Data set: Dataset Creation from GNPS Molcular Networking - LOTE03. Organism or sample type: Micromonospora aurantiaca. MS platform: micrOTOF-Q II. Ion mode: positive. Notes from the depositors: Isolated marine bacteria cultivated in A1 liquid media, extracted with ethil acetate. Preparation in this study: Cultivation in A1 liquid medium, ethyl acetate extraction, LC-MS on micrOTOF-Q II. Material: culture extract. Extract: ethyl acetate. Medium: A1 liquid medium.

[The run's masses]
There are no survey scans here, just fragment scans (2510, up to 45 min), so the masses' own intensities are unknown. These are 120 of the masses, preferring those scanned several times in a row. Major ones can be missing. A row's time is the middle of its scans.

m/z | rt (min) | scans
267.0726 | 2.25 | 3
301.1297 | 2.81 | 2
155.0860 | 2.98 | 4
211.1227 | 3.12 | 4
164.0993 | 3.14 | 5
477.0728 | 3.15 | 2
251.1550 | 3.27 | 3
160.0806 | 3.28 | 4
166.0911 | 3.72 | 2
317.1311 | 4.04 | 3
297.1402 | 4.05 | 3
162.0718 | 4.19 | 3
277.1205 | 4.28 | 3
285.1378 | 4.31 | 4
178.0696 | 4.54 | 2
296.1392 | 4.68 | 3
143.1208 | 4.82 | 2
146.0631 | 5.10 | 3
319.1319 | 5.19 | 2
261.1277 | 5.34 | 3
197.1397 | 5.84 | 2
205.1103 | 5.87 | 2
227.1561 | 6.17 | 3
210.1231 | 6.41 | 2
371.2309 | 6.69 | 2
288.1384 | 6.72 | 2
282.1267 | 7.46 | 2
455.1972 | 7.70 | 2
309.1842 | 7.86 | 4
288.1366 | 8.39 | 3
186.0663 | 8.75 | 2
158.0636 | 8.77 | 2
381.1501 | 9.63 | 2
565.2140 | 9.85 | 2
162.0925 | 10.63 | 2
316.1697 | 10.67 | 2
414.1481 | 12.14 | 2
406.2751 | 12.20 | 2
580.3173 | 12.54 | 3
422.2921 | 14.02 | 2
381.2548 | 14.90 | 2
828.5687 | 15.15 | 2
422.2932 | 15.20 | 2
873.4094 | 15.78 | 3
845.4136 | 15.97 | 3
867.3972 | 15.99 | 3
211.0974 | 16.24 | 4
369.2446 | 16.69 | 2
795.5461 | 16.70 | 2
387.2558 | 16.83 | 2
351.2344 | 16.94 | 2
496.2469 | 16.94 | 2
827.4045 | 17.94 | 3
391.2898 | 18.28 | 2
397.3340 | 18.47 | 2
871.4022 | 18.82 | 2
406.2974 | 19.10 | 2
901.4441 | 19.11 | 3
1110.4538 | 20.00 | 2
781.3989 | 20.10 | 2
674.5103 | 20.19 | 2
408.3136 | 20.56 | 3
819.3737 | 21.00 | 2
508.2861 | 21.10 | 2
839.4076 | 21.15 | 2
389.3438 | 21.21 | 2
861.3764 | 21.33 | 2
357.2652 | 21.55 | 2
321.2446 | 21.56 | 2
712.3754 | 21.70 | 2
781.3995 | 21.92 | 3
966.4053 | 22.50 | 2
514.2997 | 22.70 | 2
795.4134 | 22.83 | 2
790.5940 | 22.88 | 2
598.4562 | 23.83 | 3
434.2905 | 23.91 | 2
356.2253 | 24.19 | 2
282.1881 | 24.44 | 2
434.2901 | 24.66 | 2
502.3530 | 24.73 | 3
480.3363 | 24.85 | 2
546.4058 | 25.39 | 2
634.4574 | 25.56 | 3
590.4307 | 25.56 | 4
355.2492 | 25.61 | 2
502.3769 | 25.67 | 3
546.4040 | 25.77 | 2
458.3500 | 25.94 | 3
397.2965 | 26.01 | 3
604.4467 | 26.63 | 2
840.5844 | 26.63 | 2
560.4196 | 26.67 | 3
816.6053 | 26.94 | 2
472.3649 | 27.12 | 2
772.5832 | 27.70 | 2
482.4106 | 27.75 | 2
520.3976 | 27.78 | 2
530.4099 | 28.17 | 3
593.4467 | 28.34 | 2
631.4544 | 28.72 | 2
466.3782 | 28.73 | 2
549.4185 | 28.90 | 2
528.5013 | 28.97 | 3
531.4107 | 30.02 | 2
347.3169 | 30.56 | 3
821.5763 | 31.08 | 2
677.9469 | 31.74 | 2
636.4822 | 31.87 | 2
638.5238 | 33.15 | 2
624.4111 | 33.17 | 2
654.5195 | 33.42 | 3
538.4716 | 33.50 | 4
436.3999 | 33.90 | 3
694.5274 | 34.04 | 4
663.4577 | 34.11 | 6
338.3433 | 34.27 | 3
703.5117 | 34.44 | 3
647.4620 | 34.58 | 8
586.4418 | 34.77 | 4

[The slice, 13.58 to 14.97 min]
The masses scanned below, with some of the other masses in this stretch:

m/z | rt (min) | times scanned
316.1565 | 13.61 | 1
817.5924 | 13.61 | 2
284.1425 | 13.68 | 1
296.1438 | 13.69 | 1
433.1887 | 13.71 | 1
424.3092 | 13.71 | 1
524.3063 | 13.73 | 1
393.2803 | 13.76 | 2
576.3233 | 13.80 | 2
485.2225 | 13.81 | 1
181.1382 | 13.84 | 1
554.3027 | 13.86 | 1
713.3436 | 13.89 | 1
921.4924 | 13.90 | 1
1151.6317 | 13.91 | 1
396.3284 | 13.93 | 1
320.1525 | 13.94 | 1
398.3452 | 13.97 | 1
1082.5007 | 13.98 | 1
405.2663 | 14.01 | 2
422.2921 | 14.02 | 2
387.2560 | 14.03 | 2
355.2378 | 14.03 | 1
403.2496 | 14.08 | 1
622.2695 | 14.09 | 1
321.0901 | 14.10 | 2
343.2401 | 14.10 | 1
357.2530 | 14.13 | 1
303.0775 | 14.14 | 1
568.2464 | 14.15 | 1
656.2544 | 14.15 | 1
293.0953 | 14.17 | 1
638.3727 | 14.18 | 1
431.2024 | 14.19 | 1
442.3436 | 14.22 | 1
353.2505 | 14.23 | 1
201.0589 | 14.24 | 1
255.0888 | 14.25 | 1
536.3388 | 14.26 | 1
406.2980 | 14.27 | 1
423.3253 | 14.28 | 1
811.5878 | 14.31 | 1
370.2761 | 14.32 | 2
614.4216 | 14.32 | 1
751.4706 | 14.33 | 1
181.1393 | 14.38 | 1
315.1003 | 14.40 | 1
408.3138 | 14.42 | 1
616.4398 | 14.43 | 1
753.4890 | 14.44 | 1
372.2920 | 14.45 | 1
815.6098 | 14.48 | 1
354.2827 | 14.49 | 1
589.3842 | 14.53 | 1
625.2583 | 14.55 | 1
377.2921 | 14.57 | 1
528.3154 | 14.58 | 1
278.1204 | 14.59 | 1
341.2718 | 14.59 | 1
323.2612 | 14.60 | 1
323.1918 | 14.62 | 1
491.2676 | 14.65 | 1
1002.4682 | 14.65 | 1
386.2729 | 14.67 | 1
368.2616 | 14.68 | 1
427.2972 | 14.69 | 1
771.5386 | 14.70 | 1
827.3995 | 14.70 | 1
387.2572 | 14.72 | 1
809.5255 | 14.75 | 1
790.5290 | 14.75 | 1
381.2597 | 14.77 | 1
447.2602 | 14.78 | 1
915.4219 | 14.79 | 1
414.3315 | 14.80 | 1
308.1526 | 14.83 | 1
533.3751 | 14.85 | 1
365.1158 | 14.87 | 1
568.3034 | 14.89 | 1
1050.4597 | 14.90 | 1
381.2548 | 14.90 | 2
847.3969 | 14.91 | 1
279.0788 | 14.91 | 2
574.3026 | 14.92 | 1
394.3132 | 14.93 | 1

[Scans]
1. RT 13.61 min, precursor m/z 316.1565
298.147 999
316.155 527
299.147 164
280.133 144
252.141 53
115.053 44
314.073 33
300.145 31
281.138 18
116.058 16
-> C18H22NO4+; most likely C18H21NO4 as [M+H]+. No structure assigned. Estimated probability 0.91.
Assigned peaks: m/z 115.053 C9H7+; m/z 252.141 C17H18NO+; m/z 280.133 C18H18NO2+; m/z 298.147 C18H20NO3+; m/z 316.155 C18H22NO4+ precursor
Chance of each structure for C18H21NO4 [M+H]+: 0.27 Codeine-N-oxide, COc1ccc2c3c1OC1C(O)C=CC4C(C2)[N+](C)([O-])CCC341; 0.17 Cc1ccc2c3c1OC1C(=O)CCC4(O)C(C2)[N+](C)([O-])CCC314; 0.56 something else

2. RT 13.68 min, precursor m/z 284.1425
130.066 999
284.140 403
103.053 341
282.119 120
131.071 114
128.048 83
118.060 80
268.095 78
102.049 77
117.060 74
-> C16H18N3O2+; most likely C16H17N3O2 as [M+H]+. No structure assigned. Estimated probability 0.88.
Assigned peaks: m/z 103.053 C8H7+; m/z 118.060 C3H8N3O2+; m/z 128.048 C9H6N+; m/z 130.066 C9H8N+; m/z 284.140 C16H18N3O2+ precursor

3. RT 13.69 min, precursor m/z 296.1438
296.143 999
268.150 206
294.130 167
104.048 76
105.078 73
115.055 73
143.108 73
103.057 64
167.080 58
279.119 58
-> Mass differences fit CO to 268.150. Candidate ion formulas, none certain: C14H22N3O2S+, score 0.82. If right, neutral C14H21N3O2S, [M+H]+. If C14H22N3O2S+: assigned product ions: 279.119 C14H19N2O2S+, 268.150 C13H22N3OS+, 167.080 C8H11N2O2+, 143.108 C8H15O2+, 115.055 C9H7+, 104.048 C7H6N+, 103.057 C5H11S+.

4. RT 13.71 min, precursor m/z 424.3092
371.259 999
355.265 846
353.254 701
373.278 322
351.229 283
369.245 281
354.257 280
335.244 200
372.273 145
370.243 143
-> Composition C24H42NO5+; not identified further. Estimated probability 0.94.
Assigned peaks: m/z 371.259 C24H35O3+; m/z 372.273 C20H38NO5+

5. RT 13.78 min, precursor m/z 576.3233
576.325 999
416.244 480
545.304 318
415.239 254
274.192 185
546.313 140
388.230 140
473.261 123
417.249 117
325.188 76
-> Mass differences fit CH2O to 546.313.

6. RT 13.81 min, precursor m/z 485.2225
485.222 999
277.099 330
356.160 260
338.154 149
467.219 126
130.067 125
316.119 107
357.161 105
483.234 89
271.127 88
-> Candidate ion formulas, none certain: C25H33N4O4S+, score 0.24; C21H33N4O9+, score 0.09.

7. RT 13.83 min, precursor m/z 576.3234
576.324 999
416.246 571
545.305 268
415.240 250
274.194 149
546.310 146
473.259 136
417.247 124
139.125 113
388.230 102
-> Mass differences fit CH2O to 546.310. Small ions: 139.125 C8H15N2+.

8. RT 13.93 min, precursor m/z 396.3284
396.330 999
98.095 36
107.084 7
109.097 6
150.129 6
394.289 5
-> Ion formula probably C27H42NO+. Another ion of the same compound would help confirm this. Estimated probability 0.58.
Assigned peaks: m/z 98.095 C6H12N+; m/z 107.084 C8H11+; m/z 150.129 C10H16N+; m/z 396.330 C27H42NO+ precursor

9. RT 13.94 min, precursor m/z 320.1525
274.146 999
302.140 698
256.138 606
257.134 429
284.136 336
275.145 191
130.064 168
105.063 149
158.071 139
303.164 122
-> Mass differences fit H2O to 302.140, CH2O2 to 274.146, CH2O2 + H2O to 256.138.

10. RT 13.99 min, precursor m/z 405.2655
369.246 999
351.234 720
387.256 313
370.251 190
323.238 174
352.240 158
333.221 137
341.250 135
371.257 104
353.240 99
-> Composition C24H37O5+; not identified further. Estimated probability 1.00. Class: Steroids and steroid derivatives.
Assigned peaks: m/z 323.238 C23H31O+; m/z 333.221 C24H29O+; m/z 341.250 C23H33O2+; m/z 351.234 C24H31O2+; m/z 369.246 C24H33O3+; m/z 387.256 C24H35O4+

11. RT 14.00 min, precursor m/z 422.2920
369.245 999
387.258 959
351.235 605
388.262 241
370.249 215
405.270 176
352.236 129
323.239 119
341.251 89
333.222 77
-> Tentatively 3a-7,12-diketo-cholanic-acid, CC(CCC(=O)O)C1CCC2C3C(=O)CC4CC(O)CCC4(C)C3CC(=O)C12C or a related isomer (C24H36O5, [M+NH4]+). Estimated probability 0.63.
Assigned peaks: m/z 323.239 C23H31O+; m/z 333.222 C24H29O+; m/z 341.251 C23H33O2+; m/z 351.235 C24H31O2+; m/z 369.245 C24H33O3+; m/z 387.258 C24H35O4+
Chance of each structure for C24H36O5 [M+NH4]+: 0.33 3a-7,12-diketo-cholanic-acid, CC(CCC(=O)O)C1CCC2C3C(=O)CC4CC(O)CCC4(C)C3CC(=O)C12C; 0.05 3alpha-Hydroxy-1,7-dioxo-5beta-cholan-24-oic Acid, CC(CCC(=O)O)C1CCC2C3C(=O)CC4CC(O)CC(=O)C4(C)C3CCC12C; 0.03 CC(CCC(=O)O)C1CCC2C3CC(=O)C4CC(=O)CCC4(C)C3CC(O)C12C; 0.59 something else

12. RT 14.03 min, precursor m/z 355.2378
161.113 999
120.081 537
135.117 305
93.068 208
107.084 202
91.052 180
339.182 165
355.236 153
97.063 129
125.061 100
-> Ion formula probably C22H31N2O2+. The call may need more than this one scan. Estimated probability 0.54.
Assigned peaks: m/z 91.052 C2H7N2O2+; m/z 97.063 C6H9O+; m/z 107.084 C8H11+; m/z 120.081 C8H10N+; m/z 125.061 C7H9O2+; m/z 135.117 C10H15+; m/z 355.236 C22H31N2O2+ precursor

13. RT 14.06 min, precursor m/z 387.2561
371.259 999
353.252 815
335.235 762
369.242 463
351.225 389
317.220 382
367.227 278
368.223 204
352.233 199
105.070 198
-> Elutes with scan 11, and the two masses fit one molecule, C24H36O5, as [M+NH4]+ there and [M+H-H2O]+ here. So this ion is probably C24H35O4+.

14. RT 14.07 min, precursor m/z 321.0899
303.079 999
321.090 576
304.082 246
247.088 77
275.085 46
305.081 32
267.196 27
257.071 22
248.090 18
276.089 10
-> C18H13N2O4+; most likely C18H12N2O4 as [M+H]+. No structure assigned. Estimated probability 0.96.
Assigned peaks: m/z 247.088 C16H11N2O+; m/z 275.085 C17H11N2O2+; m/z 303.079 C18H11N2O3+; m/z 321.090 C18H13N2O4+ precursor

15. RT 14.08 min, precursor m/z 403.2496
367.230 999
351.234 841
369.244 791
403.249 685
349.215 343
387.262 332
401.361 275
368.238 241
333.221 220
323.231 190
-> C24H35O5+; most likely C24H34O5 as [M+H]+. No structure assigned.

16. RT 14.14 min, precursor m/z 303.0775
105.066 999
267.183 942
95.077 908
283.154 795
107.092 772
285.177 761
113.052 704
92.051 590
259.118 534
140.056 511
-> Unknown.

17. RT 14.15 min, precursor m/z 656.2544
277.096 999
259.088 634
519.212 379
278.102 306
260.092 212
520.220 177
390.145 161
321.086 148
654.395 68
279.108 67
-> Candidate ion formulas, none certain: C25H42N3O17+, score 0.17; C37H38NO10+, score 0.08.

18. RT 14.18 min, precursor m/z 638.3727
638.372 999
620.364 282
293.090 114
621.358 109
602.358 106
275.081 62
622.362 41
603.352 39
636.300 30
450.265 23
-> Mass differences fit H2O to 620.364. Candidate ion formulas, none certain: C30H57NO11P+, score 0.51. If right, neutral C30H56NO11P, [M+H]+. If C30H57NO11P+: peaks explained: 620.364 C30H55NO10P+, 450.265 C21H41NO7P+, 275.081 C15H16O3P+.

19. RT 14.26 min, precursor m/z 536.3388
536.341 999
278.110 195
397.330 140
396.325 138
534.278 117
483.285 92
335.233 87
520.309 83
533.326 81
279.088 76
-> Candidate ion formulas, none certain: C26H51NO8P+, score 0.17.

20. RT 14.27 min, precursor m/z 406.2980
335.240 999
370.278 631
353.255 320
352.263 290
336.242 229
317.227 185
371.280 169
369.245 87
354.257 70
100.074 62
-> Ion formula probably C24H40NO4+. Estimated probability 0.59.
Assigned peaks: m/z 317.227 C24H29+; m/z 335.240 C24H31O+; m/z 352.263 C24H34NO+; m/z 370.278 C24H36NO2+
Chance of each structure for C24H39NO4 [M+H]+: 0.18 CC(CCC(N)=O)C1CCC2C3C(=O)CC4CC(O)CCC4(C)C3CC(O)C12C (in silico); 0.82 something else

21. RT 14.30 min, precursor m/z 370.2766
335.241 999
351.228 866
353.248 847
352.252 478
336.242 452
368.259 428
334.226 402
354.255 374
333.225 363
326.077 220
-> Mass differences fit NH3 to 353.248, H2O + NH3 to 335.241.

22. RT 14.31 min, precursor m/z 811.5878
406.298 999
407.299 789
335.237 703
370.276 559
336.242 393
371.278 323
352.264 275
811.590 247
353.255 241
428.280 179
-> Ion formula probably C48H79N2O8+. Estimated probability 0.76.
Assigned peaks: m/z 352.264 C24H34NO+; m/z 353.255 C17H37O7+; m/z 370.276 C24H36NO2+; m/z 371.278 C21H39O5+; m/z 406.298 C24H40NO4+; m/z 428.280 C26H38NO4+; m/z 811.590 C48H79N2O8+ precursor

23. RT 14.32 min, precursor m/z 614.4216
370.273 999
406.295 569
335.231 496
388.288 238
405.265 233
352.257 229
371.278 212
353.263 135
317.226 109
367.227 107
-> Candidate ion formulas, none certain: C33H61NO7P+, score 0.19.

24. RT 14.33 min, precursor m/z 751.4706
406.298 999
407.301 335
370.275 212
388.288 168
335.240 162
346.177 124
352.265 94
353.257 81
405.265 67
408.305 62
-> No annotation.

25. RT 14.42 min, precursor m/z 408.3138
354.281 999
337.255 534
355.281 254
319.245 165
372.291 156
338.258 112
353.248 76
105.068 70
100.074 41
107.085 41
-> C24H42NO4+; most likely C24H41NO4 as [M+H]+. No structure assigned. Estimated probability 0.98.
Assigned peaks: m/z 100.074 C5H10NO+; m/z 107.085 C8H11+; m/z 319.245 C24H31+; m/z 337.255 C24H33O+; m/z 354.281 C24H36NO+; m/z 355.281 C21H39O4+; m/z 372.291 C24H38NO2+
Chance of each structure for C24H41NO4 [M+H]+: 0.17 CC(CCC(N)=O)C1CCC2C3C(O)CC4CC(O)CCC4(C)C3CC(O)C12C; 0.03 CC(CCC(N)=O)C1CCC2C3C(O)C(O)C4CC(O)CCC4(C)C3CCC12C (in silico); 0.80 something else

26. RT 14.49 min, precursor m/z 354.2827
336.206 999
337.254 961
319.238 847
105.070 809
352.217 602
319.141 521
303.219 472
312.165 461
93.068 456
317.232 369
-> Ion formula probably C24H36NO+. This scan alone may not settle the call.

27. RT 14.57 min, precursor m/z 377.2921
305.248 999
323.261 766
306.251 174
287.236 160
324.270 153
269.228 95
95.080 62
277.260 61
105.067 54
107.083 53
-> Ion formula probably C20H41O6+. Estimated probability 0.66.
Assigned peaks: m/z 287.236 C20H31O+; m/z 305.248 C20H33O2+; m/z 323.261 C20H35O3+

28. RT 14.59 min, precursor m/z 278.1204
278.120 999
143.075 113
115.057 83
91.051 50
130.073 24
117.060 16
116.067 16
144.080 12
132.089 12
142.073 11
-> Ion formula probably C18H16NO2+. This scan alone may not settle the call.

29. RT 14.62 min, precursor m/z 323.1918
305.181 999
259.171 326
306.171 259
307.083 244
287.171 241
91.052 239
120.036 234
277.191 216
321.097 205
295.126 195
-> Mass differences fit H2O to 305.181, 2 H2O to 287.171.

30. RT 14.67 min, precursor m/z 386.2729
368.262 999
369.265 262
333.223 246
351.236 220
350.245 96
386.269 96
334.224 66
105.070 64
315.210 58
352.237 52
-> Mass differences fit H2O to 368.262, H2O + NH3 to 351.236. Candidate ion formulas, none certain: C24H36NO3+, score 0.83. If right, neutral C24H35NO3, [M+H]+. If C24H36NO3+: assigned product ions: 368.262 C24H34NO2+, 351.236 C24H31O2+, 350.245 C24H32NO+, 333.223 C24H29O+, 315.210 C24H27+, 105.070 C8H9+.

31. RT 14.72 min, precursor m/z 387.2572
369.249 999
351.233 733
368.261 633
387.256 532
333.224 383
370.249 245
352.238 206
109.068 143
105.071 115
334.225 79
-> C24H35O4+; most likely C24H34O4 as [M+H]+. No structure assigned.

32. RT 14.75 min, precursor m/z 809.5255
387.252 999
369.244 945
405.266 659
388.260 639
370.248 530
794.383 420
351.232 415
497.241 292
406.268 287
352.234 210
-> Composition C48H73O10+; not identified further. Estimated probability 1.00.
Assigned peaks: m/z 351.232 C24H31O2+; m/z 369.244 C24H33O3+; m/z 387.252 C24H35O4+; m/z 405.266 C24H37O5+; m/z 497.241 C25H37O10+

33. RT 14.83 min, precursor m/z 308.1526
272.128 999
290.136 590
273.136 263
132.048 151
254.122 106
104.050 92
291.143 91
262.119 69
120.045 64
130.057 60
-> Ion formula probably C16H22NO5+. Estimated probability 0.57.
Assigned peaks: m/z 104.050 C7H6N+; m/z 120.045 C7H6NO+; m/z 272.128 C16H18NO3+; m/z 290.136 C16H20NO4+

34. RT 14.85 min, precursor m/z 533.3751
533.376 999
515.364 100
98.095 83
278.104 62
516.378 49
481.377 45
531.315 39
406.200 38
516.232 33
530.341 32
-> Mass differences fit H2O to 515.364. Small ions: 98.095 C6H12N+. Candidate ion formulas, none certain: C34H49N2O3+, score 0.24.

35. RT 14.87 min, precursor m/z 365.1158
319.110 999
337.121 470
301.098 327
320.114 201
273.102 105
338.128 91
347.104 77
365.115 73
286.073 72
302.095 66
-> Ion formula probably C20H17N2O5+. Estimated probability 0.65.
Assigned peaks: m/z 273.102 C18H13N2O+; m/z 286.073 C15H12NO5+; m/z 301.098 C19H13N2O2+; m/z 319.110 C19H15N2O3+; m/z 337.121 C19H17N2O4+; m/z 347.104 C20H15N2O4+; m/z 365.115 C20H17N2O5+ precursor
Chance of each structure for C20H16N2O5 [M+H]+: 0.21 COc1cc(-c2nc(C(=O)O)cc3c2[nH]c2ccccc23)cc(OC)c1O; 0.79 something else

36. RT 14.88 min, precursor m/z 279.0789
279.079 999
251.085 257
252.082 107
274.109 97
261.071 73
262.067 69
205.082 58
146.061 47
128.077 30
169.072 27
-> Ion formula probably C16H11N2O3+. This scan alone may not settle the call.

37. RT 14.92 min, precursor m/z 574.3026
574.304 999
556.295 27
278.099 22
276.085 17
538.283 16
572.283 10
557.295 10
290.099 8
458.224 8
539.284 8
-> Mass differences fit H2O to 556.295, 2 H2O to 538.283. Candidate ion formulas, none certain: C29H45NNaO9+, score 0.61; C24H49NO12P+, score 0.37. If right, neutral C29H45NO9, [M+Na]+.

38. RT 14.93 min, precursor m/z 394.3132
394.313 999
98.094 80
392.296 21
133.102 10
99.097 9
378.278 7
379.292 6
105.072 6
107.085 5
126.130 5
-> Composition C27H40NO+; not identified further.

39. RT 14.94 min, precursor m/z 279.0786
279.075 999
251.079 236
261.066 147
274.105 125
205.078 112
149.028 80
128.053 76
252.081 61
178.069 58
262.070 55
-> Ion formula probably C16H11N2O3+. This scan alone may not settle the call. Estimated probability 0.75.
Assigned peaks: m/z 205.078 C14H9N2+; m/z 251.079 C15H11N2O2+; m/z 261.066 C16H9N2O2+; m/z 279.075 C16H11N2O3+ precursor

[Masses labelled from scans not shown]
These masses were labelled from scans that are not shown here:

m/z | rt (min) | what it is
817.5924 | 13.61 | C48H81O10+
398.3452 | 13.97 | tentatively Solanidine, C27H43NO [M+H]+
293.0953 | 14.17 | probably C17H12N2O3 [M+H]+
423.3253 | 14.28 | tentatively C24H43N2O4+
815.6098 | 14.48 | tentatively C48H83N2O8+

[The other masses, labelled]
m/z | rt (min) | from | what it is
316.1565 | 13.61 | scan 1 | probably C18H21NO4 [M+H]+
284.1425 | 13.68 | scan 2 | probably C16H17N3O2 [M+H]+
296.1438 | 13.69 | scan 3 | unlabelled
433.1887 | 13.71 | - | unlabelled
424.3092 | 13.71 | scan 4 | C24H42NO5+
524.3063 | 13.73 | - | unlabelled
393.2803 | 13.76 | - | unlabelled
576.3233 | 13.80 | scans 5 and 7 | unlabelled
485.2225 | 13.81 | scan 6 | unlabelled
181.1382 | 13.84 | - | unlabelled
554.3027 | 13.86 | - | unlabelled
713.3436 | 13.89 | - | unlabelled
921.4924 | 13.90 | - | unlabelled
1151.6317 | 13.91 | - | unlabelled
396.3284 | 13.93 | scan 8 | tentatively C27H42NO+
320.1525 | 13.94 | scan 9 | unlabelled
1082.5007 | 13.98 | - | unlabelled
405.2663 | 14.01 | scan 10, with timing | probably [M+H]+ of the molecule that gives 422.2921 (tentatively 3a-7,12-diketo-cholanic-acid or an isomer)
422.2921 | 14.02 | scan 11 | tentatively 3a-7,12-diketo-cholanic-acid or an isomer, C24H36O5 [M+NH4]+
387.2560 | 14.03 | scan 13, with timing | probably [M+H-H2O]+ of the molecule that gives 422.2921 (tentatively 3a-7,12-diketo-cholanic-acid or an isomer)
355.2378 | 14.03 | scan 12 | tentatively C22H31N2O2+
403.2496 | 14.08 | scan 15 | probably C24H34O5 [M+H]+
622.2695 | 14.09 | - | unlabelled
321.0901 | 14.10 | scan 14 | probably C18H12N2O4 [M+H]+
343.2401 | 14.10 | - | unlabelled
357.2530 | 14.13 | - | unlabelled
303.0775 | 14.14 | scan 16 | unlabelled
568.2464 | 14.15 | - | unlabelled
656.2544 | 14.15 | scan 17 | unlabelled
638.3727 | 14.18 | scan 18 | unlabelled
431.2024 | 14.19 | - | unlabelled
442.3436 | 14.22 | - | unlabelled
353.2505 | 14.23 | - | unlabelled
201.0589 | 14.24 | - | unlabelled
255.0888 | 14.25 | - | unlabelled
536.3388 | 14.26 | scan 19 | unlabelled
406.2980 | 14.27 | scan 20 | tentatively C24H40NO4+
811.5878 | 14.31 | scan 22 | tentatively C48H79N2O8+
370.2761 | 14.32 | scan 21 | unlabelled
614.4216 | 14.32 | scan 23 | unlabelled
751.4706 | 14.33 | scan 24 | unlabelled
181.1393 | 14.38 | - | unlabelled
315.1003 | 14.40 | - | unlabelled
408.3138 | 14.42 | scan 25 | probably C24H41NO4 [M+H]+
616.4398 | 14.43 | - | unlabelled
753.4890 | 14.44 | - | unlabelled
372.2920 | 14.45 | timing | probably [M+H-2H2O]+ of the molecule that gives 408.3138 (C24H41NO4)
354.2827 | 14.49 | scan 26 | tentatively C24H36NO+
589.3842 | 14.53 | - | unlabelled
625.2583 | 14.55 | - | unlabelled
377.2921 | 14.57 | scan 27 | tentatively C20H41O6+
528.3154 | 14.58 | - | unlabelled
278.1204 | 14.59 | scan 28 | tentatively C18H16NO2+
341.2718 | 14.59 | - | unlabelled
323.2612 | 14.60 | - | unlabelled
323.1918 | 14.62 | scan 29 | unlabelled
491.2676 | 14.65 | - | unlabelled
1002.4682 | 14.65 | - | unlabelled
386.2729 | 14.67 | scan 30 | unlabelled
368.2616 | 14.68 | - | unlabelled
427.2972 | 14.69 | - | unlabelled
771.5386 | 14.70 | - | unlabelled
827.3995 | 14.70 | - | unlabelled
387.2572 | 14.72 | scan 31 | probably C24H34O4 [M+H]+
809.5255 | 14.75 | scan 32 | C48H73O10+
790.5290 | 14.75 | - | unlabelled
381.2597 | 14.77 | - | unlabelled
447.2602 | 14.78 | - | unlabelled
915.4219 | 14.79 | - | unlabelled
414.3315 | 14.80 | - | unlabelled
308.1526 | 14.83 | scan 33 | tentatively C16H22NO5+
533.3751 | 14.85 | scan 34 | unlabelled
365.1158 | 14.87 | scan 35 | tentatively C20H17N2O5+
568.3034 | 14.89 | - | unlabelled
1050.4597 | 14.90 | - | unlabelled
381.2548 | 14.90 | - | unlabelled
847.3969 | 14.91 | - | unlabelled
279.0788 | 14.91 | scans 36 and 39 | tentatively C16H11N2O3+
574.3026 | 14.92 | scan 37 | unlabelled
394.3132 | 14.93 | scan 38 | probably C27H40NO+

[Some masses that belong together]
- At 14.02 min, 3 masses probably come from one molecule, tentatively 3a-7,12-diketo-cholanic-acid or an isomer (C24H36O5): 422.2921 [M+NH4]+, 405.2663 [M+H]+ and 387.2560 [M+H-H2O]+.
- At 14.42 min, 2 masses probably come from one molecule, C24H41NO4: 408.3138 [M+H]+ and 372.2920 [M+H-2H2O]+.